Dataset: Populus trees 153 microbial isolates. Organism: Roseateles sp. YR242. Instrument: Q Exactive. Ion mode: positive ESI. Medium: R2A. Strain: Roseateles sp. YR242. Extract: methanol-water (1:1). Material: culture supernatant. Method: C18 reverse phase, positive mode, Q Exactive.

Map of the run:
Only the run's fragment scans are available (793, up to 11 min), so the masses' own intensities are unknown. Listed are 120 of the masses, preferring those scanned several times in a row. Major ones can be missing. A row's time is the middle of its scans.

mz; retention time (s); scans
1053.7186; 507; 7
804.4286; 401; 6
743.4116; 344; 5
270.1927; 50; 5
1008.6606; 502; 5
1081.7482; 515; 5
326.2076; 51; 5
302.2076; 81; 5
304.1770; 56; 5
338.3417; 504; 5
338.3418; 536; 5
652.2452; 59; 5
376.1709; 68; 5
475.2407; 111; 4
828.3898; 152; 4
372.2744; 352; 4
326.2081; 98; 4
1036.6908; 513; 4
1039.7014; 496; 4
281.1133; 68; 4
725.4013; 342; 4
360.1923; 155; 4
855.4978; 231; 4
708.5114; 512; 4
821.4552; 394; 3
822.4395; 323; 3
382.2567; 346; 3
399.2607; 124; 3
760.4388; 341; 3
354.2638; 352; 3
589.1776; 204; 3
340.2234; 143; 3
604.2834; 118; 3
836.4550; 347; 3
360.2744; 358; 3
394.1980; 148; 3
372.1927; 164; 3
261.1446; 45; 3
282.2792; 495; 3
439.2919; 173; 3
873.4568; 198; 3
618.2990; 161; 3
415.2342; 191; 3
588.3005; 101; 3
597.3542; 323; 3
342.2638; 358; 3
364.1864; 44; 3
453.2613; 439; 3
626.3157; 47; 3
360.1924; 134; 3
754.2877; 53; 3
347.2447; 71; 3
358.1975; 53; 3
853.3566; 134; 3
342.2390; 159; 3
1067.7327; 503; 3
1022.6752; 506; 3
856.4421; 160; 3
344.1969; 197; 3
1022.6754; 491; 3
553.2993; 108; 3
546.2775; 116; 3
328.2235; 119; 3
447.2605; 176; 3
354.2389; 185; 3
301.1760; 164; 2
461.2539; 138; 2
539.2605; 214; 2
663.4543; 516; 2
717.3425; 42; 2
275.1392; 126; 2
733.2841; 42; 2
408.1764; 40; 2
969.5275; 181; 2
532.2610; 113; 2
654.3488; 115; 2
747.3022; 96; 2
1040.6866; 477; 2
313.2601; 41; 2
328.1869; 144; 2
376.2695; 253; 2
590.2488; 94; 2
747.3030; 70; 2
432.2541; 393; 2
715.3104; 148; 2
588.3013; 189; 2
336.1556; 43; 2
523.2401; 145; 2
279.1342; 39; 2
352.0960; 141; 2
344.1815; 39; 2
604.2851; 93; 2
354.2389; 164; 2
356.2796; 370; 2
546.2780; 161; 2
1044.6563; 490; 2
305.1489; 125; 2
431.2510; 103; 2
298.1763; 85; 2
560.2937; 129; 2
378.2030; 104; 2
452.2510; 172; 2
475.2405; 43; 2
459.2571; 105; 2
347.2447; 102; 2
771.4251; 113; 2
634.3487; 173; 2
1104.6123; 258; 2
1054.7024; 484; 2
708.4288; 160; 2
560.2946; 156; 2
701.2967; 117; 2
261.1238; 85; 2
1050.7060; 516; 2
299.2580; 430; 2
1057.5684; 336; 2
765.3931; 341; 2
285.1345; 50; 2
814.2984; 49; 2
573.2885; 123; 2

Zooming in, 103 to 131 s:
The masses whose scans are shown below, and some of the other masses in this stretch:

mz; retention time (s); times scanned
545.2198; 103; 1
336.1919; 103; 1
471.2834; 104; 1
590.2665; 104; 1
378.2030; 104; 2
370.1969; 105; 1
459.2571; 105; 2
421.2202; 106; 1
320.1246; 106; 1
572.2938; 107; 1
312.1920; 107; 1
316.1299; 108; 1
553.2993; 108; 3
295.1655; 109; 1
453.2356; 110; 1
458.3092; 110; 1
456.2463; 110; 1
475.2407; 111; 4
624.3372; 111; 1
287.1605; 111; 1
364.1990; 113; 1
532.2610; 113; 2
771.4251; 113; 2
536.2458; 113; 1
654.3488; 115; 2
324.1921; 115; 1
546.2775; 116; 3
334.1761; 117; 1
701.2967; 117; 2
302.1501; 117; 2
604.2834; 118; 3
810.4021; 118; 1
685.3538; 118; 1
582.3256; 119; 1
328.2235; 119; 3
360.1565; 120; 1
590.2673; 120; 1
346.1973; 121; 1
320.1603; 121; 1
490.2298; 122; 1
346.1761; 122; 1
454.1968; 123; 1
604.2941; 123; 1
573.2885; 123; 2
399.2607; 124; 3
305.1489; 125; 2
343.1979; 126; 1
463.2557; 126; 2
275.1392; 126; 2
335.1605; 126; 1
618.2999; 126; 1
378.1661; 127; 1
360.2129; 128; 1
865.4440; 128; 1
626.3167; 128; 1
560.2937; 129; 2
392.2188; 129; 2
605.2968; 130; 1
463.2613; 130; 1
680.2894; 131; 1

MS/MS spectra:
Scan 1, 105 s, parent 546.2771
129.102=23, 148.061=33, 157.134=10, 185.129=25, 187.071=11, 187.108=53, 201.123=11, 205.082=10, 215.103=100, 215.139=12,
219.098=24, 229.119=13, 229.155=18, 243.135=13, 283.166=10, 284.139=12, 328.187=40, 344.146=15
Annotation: Tentative composition C23H40N5O10+. This ion alone may not settle the call.
Annotated peaks: 148.061 C5H10NO4+ | 157.134 C8H17N2O+ | 185.129 C9H17N2O2+ | 187.071 C7H11N2O4+ | 187.108 C8H15N2O3+ | 201.123 C9H17N2O3+ | 205.082 C7H13N2O5+ | 215.103 C9H15N2O4+ | 215.139 C10H19N2O3+ | 219.098 C8H15N2O5+ | 229.119 C10H17N2O4+ | 229.155 C11H21N2O3+ | 243.135 C11H19N2O4+ | 283.166 C14H23N2O4+ | 284.139 C16H18N3O2+ | 328.187 C15H26N3O5+ | 344.146 C14H22N3O7+

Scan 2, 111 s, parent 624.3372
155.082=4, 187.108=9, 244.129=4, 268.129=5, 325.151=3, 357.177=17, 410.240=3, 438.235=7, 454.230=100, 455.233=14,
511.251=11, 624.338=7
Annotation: Tentative composition C28H46N7O9+.
Annotated peaks: 187.108 C8H15N2O3+ | 268.129 C12H18N3O4+ | 357.177 C15H25N4O6+ | 438.235 C20H32N5O6+ | 454.230 C20H32N5O7+ | 511.251 C22H35N6O8+ | 624.338 C28H46N7O9+ precursor

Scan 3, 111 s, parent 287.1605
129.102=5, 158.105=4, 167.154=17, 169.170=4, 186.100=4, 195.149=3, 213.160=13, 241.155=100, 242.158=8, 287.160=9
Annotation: Likely formula C13H22N2O5 ([M+H]+, ion C13H23N2O5+). Likely class: Carboxylic acids and derivatives.
Annotated peaks: 167.154 C10H19N2+ | 169.170 C10H21N2+ | 213.160 C11H21N2O2+ (loss of C2H2O3) | 241.155 C12H21N2O3+ (loss of CH2O2) | 287.160 C13H23N2O5+ precursor

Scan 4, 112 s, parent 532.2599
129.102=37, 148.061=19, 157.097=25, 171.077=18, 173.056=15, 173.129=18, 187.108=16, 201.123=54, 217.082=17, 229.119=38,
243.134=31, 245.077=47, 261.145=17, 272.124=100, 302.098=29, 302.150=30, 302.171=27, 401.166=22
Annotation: Likely formula C22H37N5O10 ([M+H]+, ion C22H38N5O10+).
Annotated peaks: 148.061 C5H10NO4+ | 157.097 C7H13N2O2+ | 171.077 C7H11N2O3+ | 173.056 C6H9N2O4+ | 173.129 C8H17N2O2+ | 187.108 C8H15N2O3+ | 201.123 C9H17N2O3+ | 217.082 C8H13N2O5+ | 229.119 C10H17N2O4+ | 243.134 C11H19N2O4+ | 245.077 C9H13N2O6+ | 261.145 C11H21N2O5+ | 272.124 C11H18N3O5+ | 302.098 C11H16N3O7+ | 302.171 C13H24N3O5+ | 401.166 C16H25N4O8+

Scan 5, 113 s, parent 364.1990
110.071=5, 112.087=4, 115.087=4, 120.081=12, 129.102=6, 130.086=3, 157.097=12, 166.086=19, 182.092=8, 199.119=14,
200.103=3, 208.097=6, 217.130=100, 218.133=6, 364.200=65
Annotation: [M+H]+ of C17H25N5O4; a weak lead is CC(=O)NC(CCCN=C(N)N)C(=O)NC(Cc1ccccc1)C(=O)O or something close to it. Likely class: Polypeptides.
Annotated peaks: 110.071 C5H8N3+ | 115.087 C5H11N2O+ | 157.097 C7H13N2O2+ | 166.086 C9H12NO2+ | 182.092 C8H12N3O2+ | 199.119 C8H15N4O2+ | 208.097 C11H14NO3+ | 217.130 C8H17N4O3+ | 364.200 C17H26N5O4+ precursor
Structure candidates for C17H25N5O4 [M+H]+, most likely first: 0.41 CC(=O)NC(CCCN=C(N)N)C(=O)NC(Cc1ccccc1)C(=O)O | 0.59 something else

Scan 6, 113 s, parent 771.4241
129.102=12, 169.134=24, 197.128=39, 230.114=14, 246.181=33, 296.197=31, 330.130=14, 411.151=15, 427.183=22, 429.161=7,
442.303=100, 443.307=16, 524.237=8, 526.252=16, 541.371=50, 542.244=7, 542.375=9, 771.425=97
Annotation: Likely formula C34H58N8O12 ([M+H]+, ion C34H59N8O12+). This scan alone may not settle the call.
Annotated peaks: 169.134 C9H17N2O+ | 197.128 C10H17N2O2+ | 230.114 C9H16N3O4+ | 246.181 C11H24N3O3+ | 296.197 C15H26N3O3+ | 330.130 C13H20N3O7+ | 429.161 C17H25N4O9+ | 524.237 C23H34N5O9+ | 526.252 C23H36N5O9+ | 542.244 C18H36N7O12+ | 771.425 C34H59N8O12+ precursor

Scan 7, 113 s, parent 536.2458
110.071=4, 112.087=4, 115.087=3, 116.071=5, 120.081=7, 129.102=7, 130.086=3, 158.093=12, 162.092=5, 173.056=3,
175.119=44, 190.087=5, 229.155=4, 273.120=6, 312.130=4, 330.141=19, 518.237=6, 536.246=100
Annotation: Likely formula C23H33N7O8 ([M+H]+, ion C23H34N7O8+). Likely class: Polypeptides.
Annotated peaks: 110.071 C5H8N3+ | 112.087 C5H10N3+ | 115.087 C5H11N2O+ | 116.071 C5H10NO2+ | 130.086 C6H12NO2+ | 158.093 C6H12N3O2+ | 162.092 C10H12NO+ | 173.056 C6H9N2O4+ | 175.119 C6H15N4O2+ | 190.087 C11H12NO2+ | 229.155 C11H21N2O3+ | 273.120 C10H17N4O5+ | 312.130 C12H18N5O5+ | 330.141 C12H20N5O6+ | 518.237 C23H32N7O7+ (loss of H2O) | 536.246 C23H34N7O8+ precursor
Structure candidates for C23H33N7O8 [M+H]+, most likely first: 0.18 CC(=O)NC(Cc1ccccc1)C(=O)NCC(=O)NC(CC(=O)O)C(=O)NC(CCCNC(=N)N)C(=O)O (in silico) | 0.82 something else

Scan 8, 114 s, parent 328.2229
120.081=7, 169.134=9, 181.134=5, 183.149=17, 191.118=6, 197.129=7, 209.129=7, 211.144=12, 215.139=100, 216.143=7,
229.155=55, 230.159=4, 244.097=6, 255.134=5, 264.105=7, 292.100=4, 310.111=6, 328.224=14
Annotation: Likely formula C16H29N3O4 ([M+H]+, ion C16H30N3O4+).
Annotated peaks: 169.134 C9H17N2O+ | 181.134 C10H17N2O+ | 183.149 C10H19N2O+ | 197.129 C10H17N2O2+ | 209.129 C11H17N2O2+ | 211.144 C11H19N2O2+ | 215.139 C10H19N2O3+ | 229.155 C11H21N2O3+ (loss of C5H9NO) | 255.134 C12H19N2O4+ (loss of C4H11N) | 328.224 C16H30N3O4+ precursor
Structure candidates for C16H29N3O4 [M+H]+, most likely first: 0.28 Ile-Pro-Val, CCC(C)C(N)C(=O)N1CCCC1C(=O)NC(C(=O)O)C(C)C | 0.14 Leu-Pro-Val, CC(C)CC(N)C(=O)N1CCCC1C(=O)NC(C(=O)O)C(C)C | 0.08 Diprotin B, CC(C)CC(NC(=O)C1CCCN1C(=O)C(N)C(C)C)C(=O)O | 0.06 CCC(C)C(NC(=O)C1CCCN1C(=O)C(N)C(C)C)C(=O)O | 0.44 something else

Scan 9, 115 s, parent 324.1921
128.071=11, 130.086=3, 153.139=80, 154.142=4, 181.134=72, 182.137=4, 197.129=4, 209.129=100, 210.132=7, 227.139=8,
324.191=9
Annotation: Likely formula C16H25N3O4 ([M+H]+, ion C16H26N3O4+). Likely class: Carboxylic acids and derivatives.
Annotated peaks: 128.071 C6H10NO2+ | 153.139 C9H17N2+ | 181.134 C10H17N2O+ | 209.129 C11H17N2O2+ | 227.139 C11H19N2O3+ (loss of C5H7NO) | 324.191 C16H26N3O4+ precursor

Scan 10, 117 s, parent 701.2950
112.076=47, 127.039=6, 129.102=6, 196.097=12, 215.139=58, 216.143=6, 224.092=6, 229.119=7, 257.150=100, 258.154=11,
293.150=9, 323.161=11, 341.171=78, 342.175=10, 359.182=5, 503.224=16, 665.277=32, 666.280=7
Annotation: Fragments with one fitting formula: 127.039 C6H7O3+, 112.076 C6H10NO+. Tentative formulas, best first: C32H49N2O13S+ 0.14.

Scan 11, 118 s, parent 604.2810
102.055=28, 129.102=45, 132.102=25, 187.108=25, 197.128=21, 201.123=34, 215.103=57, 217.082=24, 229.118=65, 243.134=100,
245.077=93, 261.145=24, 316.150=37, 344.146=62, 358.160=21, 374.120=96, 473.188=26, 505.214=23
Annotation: Likely formula C25H41N5O12 ([M+H]+, ion C25H42N5O12+).
Annotated peaks: 102.055 C4H8NO2+ | 132.102 C6H14NO2+ | 187.108 C8H15N2O3+ | 197.128 C10H17N2O2+ | 201.123 C9H17N2O3+ | 215.103 C9H15N2O4+ | 217.082 C8H13N2O5+ | 229.118 C10H17N2O4+ | 243.134 C11H19N2O4+ | 245.077 C9H13N2O6+ | 261.145 C11H21N2O5+ | 316.150 C13H22N3O6+ | 344.146 C14H22N3O7+ | 358.160 C15H24N3O7+ | 374.120 C14H20N3O9+ | 473.188 C19H29N4O10+ | 505.214 C20H33N4O11+ (loss of C5H9NO)

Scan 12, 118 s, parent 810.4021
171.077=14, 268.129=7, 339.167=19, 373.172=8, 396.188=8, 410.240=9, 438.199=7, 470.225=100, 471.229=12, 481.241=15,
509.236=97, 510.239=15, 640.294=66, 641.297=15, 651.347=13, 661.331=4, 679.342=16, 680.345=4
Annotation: Tentative composition C35H56N9O13+.
Annotated peaks: 171.077 C7H11N2O3+ | 268.129 C12H18N3O4+ | 640.294 C27H42N7O11+

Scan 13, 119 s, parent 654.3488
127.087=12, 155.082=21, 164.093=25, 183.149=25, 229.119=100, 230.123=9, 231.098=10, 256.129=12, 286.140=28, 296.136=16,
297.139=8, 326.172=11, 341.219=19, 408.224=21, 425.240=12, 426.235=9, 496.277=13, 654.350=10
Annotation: Likely formula C29H47N7O10 ([M+H]+, ion C29H48N7O10+). Likely class: Polypeptides.
Annotated peaks: 127.087 C6H11N2O+ | 155.082 C7H11N2O2+ | 164.093 C7H10N5+ | 183.149 C10H19N2O+ | 229.119 C10H17N2O4+ | 256.129 C11H18N3O4+ | 286.140 C12H20N3O5+ | 296.136 C12H18N5O4+ | 496.277 C23H38N5O7+ | 654.350 C29H48N7O10+ precursor

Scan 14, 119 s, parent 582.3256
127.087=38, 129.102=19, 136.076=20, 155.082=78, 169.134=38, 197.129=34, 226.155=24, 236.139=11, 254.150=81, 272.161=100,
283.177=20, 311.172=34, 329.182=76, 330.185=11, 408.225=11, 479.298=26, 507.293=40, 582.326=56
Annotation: Likely formula C26H43N7O8 ([M+H]+, ion C26H44N7O8+).
Annotated peaks: 127.087 C6H11N2O+ | 136.076 C8H10NO+ | 155.082 C7H11N2O2+ | 169.134 C9H17N2O+ | 197.129 C10H17N2O2+ | 226.155 C11H20N3O2+ | 236.139 C12H18N3O2+ | 254.150 C12H20N3O3+ | 272.161 C12H22N3O4+ | 283.177 C13H23N4O3+ | 311.172 C14H23N4O4+ | 329.182 C14H25N4O5+ | 408.225 C19H30N5O5+ | 479.298 C23H39N6O5+ | 507.293 C24H39N6O6+ (loss of C2H5NO2) | 582.326 C26H44N7O8+ precursor

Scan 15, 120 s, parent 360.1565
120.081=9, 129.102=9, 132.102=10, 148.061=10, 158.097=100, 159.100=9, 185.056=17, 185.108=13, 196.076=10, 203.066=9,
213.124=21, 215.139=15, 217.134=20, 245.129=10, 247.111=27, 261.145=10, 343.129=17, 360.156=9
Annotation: Mass differences fit NH3 to 343.129. Tentative formulas, best first: C18H22N3O5+ 0.71. If right, neutral C18H21N3O5, [M+H]+. Under C18H22N3O5+: peaks explained: 343.129 C18H19N2O5+, 245.129 C14H17N2O2+, 217.134 C13H17N2O+, 213.124 C10H17N2O3+, 203.066 C7H11N2O5+, 196.076 C13H10NO+, 185.108 C12H13N2+, 185.056 C7H9N2O4+, 158.097 C11H12N+, 148.061 C5H10NO4+, 132.102 C6H14NO2+.

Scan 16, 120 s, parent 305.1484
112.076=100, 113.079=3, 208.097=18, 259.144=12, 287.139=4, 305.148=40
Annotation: Likely formula C16H20N2O4 ([M+H]+, ion C16H21N2O4+). Likely class: Carboxylic acids and derivatives.
Annotated peaks: 112.076 C6H10NO+ | 208.097 C11H14NO3+ (loss of C5H7NO) | 259.144 C15H19N2O2+ (loss of CH2O2) | 287.139 C16H19N2O3+ (loss of H2O) | 305.148 C16H21N2O4+ precursor
Structure candidates for C16H20N2O4 [M+H]+, most likely first: 0.23 CC(=O)N1CCCC1C(=O)NC(Cc1ccccc1)C(=O)O | 0.04 CC(=O)NC(Cc1ccccc1)C(=O)N1CCCC1C(=O)O | 0.73 something else

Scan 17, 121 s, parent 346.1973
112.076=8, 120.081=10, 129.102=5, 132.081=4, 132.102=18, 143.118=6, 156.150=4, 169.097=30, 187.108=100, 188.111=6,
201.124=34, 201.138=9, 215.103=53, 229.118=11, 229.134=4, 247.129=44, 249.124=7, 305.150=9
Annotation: [M+H]+ of C15H27N3O6; a weak lead is Ile-Asp-Val, CCC(C)C(N)C(=O)NC(CC(=O)O)C(=O)NC(C(=O)O)C(C)C or something close to it.
Annotated peaks: 112.076 C6H10NO+ | 132.081 C9H10N+ | 132.102 C6H14NO2+ | 143.118 C7H15N2O+ | 156.150 C8H18N3+ | 169.097 C8H13N2O2+ | 187.108 C8H15N2O3+ | 201.124 C9H17N2O3+ | 201.138 C13H17N2+ | 215.103 C9H15N2O4+ | 229.118 C10H17N2O4+ | 229.134 C14H17N2O+ | 247.129 C10H19N2O5+ (loss of C5H9NO) | 249.124 C13H17N2O3+

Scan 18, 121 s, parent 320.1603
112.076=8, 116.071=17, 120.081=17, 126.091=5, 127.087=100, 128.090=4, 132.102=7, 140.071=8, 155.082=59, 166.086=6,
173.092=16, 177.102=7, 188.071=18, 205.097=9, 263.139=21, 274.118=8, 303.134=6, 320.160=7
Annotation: Likely Gly-Pro-Phe, NCC(=O)N1CCCC1C(=O)NC(Cc1ccccc1)C(=O)O or a close isomer (C16H21N3O4, [M+H]+). Likely class: Polypeptides.
Annotated peaks: 112.076 C6H10NO+ | 116.071 C5H10NO2+ | 126.091 C7H12NO+ | 127.087 C6H11N2O+ | 132.102 C6H14NO2+ | 140.071 C7H10NO2+ | 155.082 C7H11N2O2+ | 166.086 C9H12NO2+ | 173.092 C7H13N2O3+ | 177.102 C10H13N2O+ | 188.071 C11H10NO2+ | 205.097 C11H13N2O2+ | 263.139 C14H19N2O3+ (loss of C2H3NO) | 274.118 C14H16N3O3+ (loss of C2H6O) | 303.134 C16H19N2O4+ (loss of NH3) | 320.160 C16H22N3O4+ precursor

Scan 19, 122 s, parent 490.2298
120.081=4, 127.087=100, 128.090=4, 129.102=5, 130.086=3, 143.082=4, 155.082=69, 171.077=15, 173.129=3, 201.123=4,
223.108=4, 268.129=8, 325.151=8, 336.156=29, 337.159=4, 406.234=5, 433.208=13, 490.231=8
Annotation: Likely formula C23H31N5O7 ([M+H]+, ion C23H32N5O7+). Likely class: Polypeptides.
Annotated peaks: 127.087 C6H11N2O+ | 143.082 C6H11N2O2+ | 155.082 C7H11N2O2+ | 171.077 C7H11N2O3+ | 268.129 C12H18N3O4+ | 325.151 C14H21N4O5+ | 336.156 C16H22N3O5+ | 406.234 C21H32N3O5+ (loss of C2N2O2) | 433.208 C21H29N4O6+ (loss of C2H3NO) | 490.231 C23H32N5O7+ precursor
Structure candidates for C23H31N5O7 [M+H]+, most likely first: 0.19 NCC(=O)N1CCCC1C(=O)N1CC(O)CC1C(=O)NCC(=O)NC(Cc1ccccc1)C(=O)O (in silico) | 0.81 something else

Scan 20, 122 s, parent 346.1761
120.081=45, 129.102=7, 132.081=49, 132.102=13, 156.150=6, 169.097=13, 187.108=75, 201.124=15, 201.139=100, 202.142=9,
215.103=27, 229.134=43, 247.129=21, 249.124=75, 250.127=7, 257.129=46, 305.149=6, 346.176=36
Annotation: Tentative composition C18H24N3O4+. This ion alone may not settle the call.
Annotated peaks: 132.081 C9H10N+ | 132.102 C6H14NO2+ | 156.150 C8H18N3+ | 169.097 C8H13N2O2+ | 187.108 C8H15N2O3+ | 201.124 C9H17N2O3+ | 201.139 C13H17N2+ | 215.103 C9H15N2O4+ | 229.134 C14H17N2O+ | 249.124 C13H17N2O3+ (loss of C5H7NO) | 257.129 C15H17N2O2+ (loss of C3H7NO2) | 305.149 C16H21N2O4+ (loss of C2H3N) | 346.176 C18H24N3O4+ precursor

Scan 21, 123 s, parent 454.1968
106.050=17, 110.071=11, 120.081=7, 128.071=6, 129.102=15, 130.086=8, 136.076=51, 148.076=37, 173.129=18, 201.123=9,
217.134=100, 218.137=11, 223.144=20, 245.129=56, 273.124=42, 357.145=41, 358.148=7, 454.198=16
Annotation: Likely formula C24H27N3O6 ([M+H]+, ion C24H28N3O6+). Likely class: Carboxylic acids and derivatives.
Annotated peaks: 106.050 C3H8NO3+ | 110.071 C5H8N3+ | 128.071 C6H10NO2+ | 130.086 C6H12NO2+ | 136.076 C8H10NO+ | 148.076 C9H10NO+ | 173.129 C8H17N2O2+ | 201.123 C9H17N2O3+ | 217.134 C13H17N2O+ | 223.144 C12H19N2O2+ | 245.129 C14H17N2O2+ | 273.124 C15H17N2O3+ | 357.145 C19H21N2O5+ (loss of C5H7NO) | 454.198 C24H28N3O6+ precursor

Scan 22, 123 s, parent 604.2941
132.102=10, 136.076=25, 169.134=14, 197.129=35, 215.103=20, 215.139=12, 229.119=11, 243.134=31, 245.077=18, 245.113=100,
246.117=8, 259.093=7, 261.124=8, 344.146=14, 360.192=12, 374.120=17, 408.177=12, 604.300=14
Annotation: Fragments with one fitting formula: 169.134 C9H17N2O+, 136.076 C8H10NO+, 132.102 C6H14NO2+. Often a marker: 136.076 (tyrosine immonium); isomers are possible. Tentative formulas, best first: C24H42N7O11+ 0.16.

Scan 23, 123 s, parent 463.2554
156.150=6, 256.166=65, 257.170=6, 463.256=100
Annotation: Tentative composition C23H35N4O6+. This scan alone may not settle the call.
Annotated peaks: 156.150 C8H18N3+ | 256.166 C12H22N3O3+ | 463.256 C23H35N4O6+ precursor

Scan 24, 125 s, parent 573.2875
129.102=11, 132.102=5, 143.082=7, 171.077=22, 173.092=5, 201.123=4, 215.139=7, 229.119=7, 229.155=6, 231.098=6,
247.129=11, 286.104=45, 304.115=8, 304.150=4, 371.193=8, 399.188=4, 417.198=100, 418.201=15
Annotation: Fragments with one fitting formula: 171.077 C7H11N2O3+, 143.082 C6H11N2O2+, 132.102 C6H14NO2+.

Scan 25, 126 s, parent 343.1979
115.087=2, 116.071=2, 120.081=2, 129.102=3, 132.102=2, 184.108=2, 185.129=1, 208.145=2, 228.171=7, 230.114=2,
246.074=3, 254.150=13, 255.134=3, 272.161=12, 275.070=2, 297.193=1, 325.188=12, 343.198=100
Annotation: Tentative composition C15H27N4O5+.
Annotated peaks: 115.087 C5H11N2O+ | 116.071 C5H10NO2+ | 132.102 C6H14NO2+ | 184.108 C8H14N3O2+ | 185.129 C9H17N2O2+ | 208.145 C11H18N3O+ | 228.171 C11H22N3O2+ | 230.114 C9H16N3O4+ | 254.150 C12H20N3O3+ (loss of C3H7NO2) | 255.134 C12H19N2O4+ (loss of C3H8N2O) | 272.161 C12H22N3O4+ (loss of C3H5NO) | 297.193 C14H25N4O3+ (loss of CH2O2) | 325.188 C15H25N4O4+ (loss of H2O) | 343.198 C15H27N4O5+ precursor

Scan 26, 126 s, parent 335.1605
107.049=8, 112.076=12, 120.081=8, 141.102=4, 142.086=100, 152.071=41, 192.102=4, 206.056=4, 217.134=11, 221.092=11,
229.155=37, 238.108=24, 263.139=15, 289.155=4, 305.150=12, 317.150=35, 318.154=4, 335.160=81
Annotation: Likely formula C17H22N2O5 ([M+H]+, ion C17H23N2O5+).
Annotated peaks: 107.049 C7H7O+ | 112.076 C6H10NO+ | 141.102 C7H13N2O+ | 142.086 C7H12NO2+ | 152.071 C8H10NO2+ | 192.102 C11H14NO2+ | 217.134 C13H17N2O+ | 221.092 C11H13N2O3+ | 238.108 C12H16NO4+ (loss of C5H7NO) | 263.139 C14H19N2O3+ (loss of C3H4O2) | 289.155 C16H21N2O3+ (loss of CH2O2) | 305.150 C16H21N2O4+ (loss of CH2O) | 317.150 C17H21N2O4+ (loss of H2O) | 335.160 C17H23N2O5+ precursor

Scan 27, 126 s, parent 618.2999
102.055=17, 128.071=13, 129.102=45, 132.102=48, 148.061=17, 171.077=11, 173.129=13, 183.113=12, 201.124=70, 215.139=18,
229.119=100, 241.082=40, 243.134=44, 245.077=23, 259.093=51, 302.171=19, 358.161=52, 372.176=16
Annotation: Fragments with one fitting formula: 173.129 C8H17N2O2+, 171.077 C7H11N2O3+, 148.061 C5H10NO4+, 132.102 C6H14NO2+, 128.071 C6H10NO2+, 102.055 C4H8NO2+.

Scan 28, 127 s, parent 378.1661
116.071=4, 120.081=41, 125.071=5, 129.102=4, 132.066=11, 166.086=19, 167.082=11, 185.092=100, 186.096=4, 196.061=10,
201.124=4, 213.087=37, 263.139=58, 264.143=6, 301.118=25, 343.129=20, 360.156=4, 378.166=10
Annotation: [M+H]+ of C18H23N3O6; a weak lead is Asp-Pro-Phe, NC(CC(=O)O)C(=O)N1CCCC1C(=O)NC(Cc1ccccc1)C(=O)O or something close to it. Likely class: Polypeptides.
Annotated peaks: 116.071 C5H10NO2+ | 125.071 C6H9N2O+ | 132.066 C5H10NO3+ | 166.086 C9H12NO2+ | 167.082 C8H11N2O2+ | 185.092 C8H13N2O3+ | 196.061 C9H10NO4+ | 201.124 C9H17N2O3+ | 213.087 C9H13N2O4+ | 263.139 C14H19N2O3+ | 301.118 C16H17N2O4+ (loss of C2H7NO2) | 343.129 C18H19N2O5+ (loss of H2O + NH3) | 378.166 C18H24N3O6+ precursor

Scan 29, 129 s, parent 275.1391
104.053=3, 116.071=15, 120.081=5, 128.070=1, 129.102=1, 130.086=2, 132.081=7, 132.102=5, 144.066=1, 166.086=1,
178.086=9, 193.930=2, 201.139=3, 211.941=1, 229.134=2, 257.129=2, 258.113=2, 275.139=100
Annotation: Likely formula C15H18N2O3 ([M+H]+, ion C15H19N2O3+). Likely class: Carboxylic acids and derivatives.
Annotated peaks: 116.071 C5H10NO2+ | 128.070 C6H10NO2+ | 130.086 C6H12NO2+ | 132.081 C9H10N+ | 132.102 C6H14NO2+ | 144.066 C6H10NO3+ | 166.086 C9H12NO2+ | 178.086 C10H12NO2+ (loss of C5H7NO) | 201.139 C13H17N2+ (loss of C2H2O3) | 229.134 C14H17N2O+ (loss of CH2O2) | 257.129 C15H17N2O2+ (loss of H2O) | 258.113 C15H16NO3+ (loss of NH3) | 275.139 C15H19N2O3+ precursor
Structure candidates for C15H18N2O3 [M+H]+, most likely first: 0.12 O=C(O)C1CCCN1C(=O)C1Cc2ccccc2CN1 | 0.06 O=C(O)C1Cc2ccccc2CN1C(=O)C1CCCN1 | 0.82 something else

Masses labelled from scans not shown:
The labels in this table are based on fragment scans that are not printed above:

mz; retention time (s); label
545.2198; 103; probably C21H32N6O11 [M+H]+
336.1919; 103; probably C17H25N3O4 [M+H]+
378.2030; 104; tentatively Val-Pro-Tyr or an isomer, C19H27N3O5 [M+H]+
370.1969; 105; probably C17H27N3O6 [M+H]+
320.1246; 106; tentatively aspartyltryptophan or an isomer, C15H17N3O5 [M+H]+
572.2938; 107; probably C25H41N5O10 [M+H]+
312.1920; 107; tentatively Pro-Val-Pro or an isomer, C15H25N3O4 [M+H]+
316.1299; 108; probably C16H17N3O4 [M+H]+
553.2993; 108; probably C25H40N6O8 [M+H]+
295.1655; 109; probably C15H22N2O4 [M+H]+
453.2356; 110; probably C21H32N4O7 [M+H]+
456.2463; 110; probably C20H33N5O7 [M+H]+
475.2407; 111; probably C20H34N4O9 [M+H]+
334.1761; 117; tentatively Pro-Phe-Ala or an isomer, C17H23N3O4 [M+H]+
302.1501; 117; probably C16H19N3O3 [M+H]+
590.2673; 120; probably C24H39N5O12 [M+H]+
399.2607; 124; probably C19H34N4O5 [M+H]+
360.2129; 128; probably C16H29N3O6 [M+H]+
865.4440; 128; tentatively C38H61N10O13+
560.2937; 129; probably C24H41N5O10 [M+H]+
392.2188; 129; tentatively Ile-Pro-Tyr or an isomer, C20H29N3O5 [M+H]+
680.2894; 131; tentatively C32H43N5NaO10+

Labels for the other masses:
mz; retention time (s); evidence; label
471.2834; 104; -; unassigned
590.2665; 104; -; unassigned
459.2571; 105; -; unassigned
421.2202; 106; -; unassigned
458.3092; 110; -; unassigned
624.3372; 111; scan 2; tentatively C28H46N7O9+
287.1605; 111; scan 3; probably C13H22N2O5 [M+H]+
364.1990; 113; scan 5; tentatively CC(=O)NC(CCCN=C(N)N)C(=O)NC(Cc1ccccc1)C(=O)O or an isomer, C17H25N5O4 [M+H]+
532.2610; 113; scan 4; probably C22H37N5O10 [M+H]+
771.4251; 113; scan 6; probably C34H58N8O12 [M+H]+
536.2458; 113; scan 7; probably C23H33N7O8 [M+H]+
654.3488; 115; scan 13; probably C29H47N7O10 [M+H]+
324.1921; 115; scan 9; probably C16H25N3O4 [M+H]+
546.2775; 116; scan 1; tentatively C23H40N5O10+
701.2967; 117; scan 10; unassigned
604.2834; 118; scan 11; probably C25H41N5O12 [M+H]+
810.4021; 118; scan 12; tentatively C35H56N9O13+
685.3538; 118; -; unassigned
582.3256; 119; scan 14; probably C26H43N7O8 [M+H]+
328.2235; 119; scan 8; probably C16H29N3O4 [M+H]+
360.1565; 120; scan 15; unassigned
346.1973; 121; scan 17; tentatively Ile-Asp-Val or an isomer, C15H27N3O6 [M+H]+
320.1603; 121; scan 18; likely Gly-Pro-Phe or an isomer, C16H21N3O4 [M+H]+
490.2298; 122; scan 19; probably C23H31N5O7 [M+H]+
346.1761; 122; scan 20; tentatively C18H24N3O4+
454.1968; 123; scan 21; probably C24H27N3O6 [M+H]+
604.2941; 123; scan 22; unassigned
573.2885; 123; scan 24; unassigned
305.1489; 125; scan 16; probably C16H20N2O4 [M+H]+
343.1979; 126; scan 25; tentatively C15H27N4O5+
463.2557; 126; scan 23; tentatively C23H35N4O6+
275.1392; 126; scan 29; probably C15H18N2O3 [M+H]+
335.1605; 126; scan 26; probably C17H22N2O5 [M+H]+
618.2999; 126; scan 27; unassigned
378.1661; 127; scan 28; tentatively Asp-Pro-Phe or an isomer, C18H23N3O6 [M+H]+
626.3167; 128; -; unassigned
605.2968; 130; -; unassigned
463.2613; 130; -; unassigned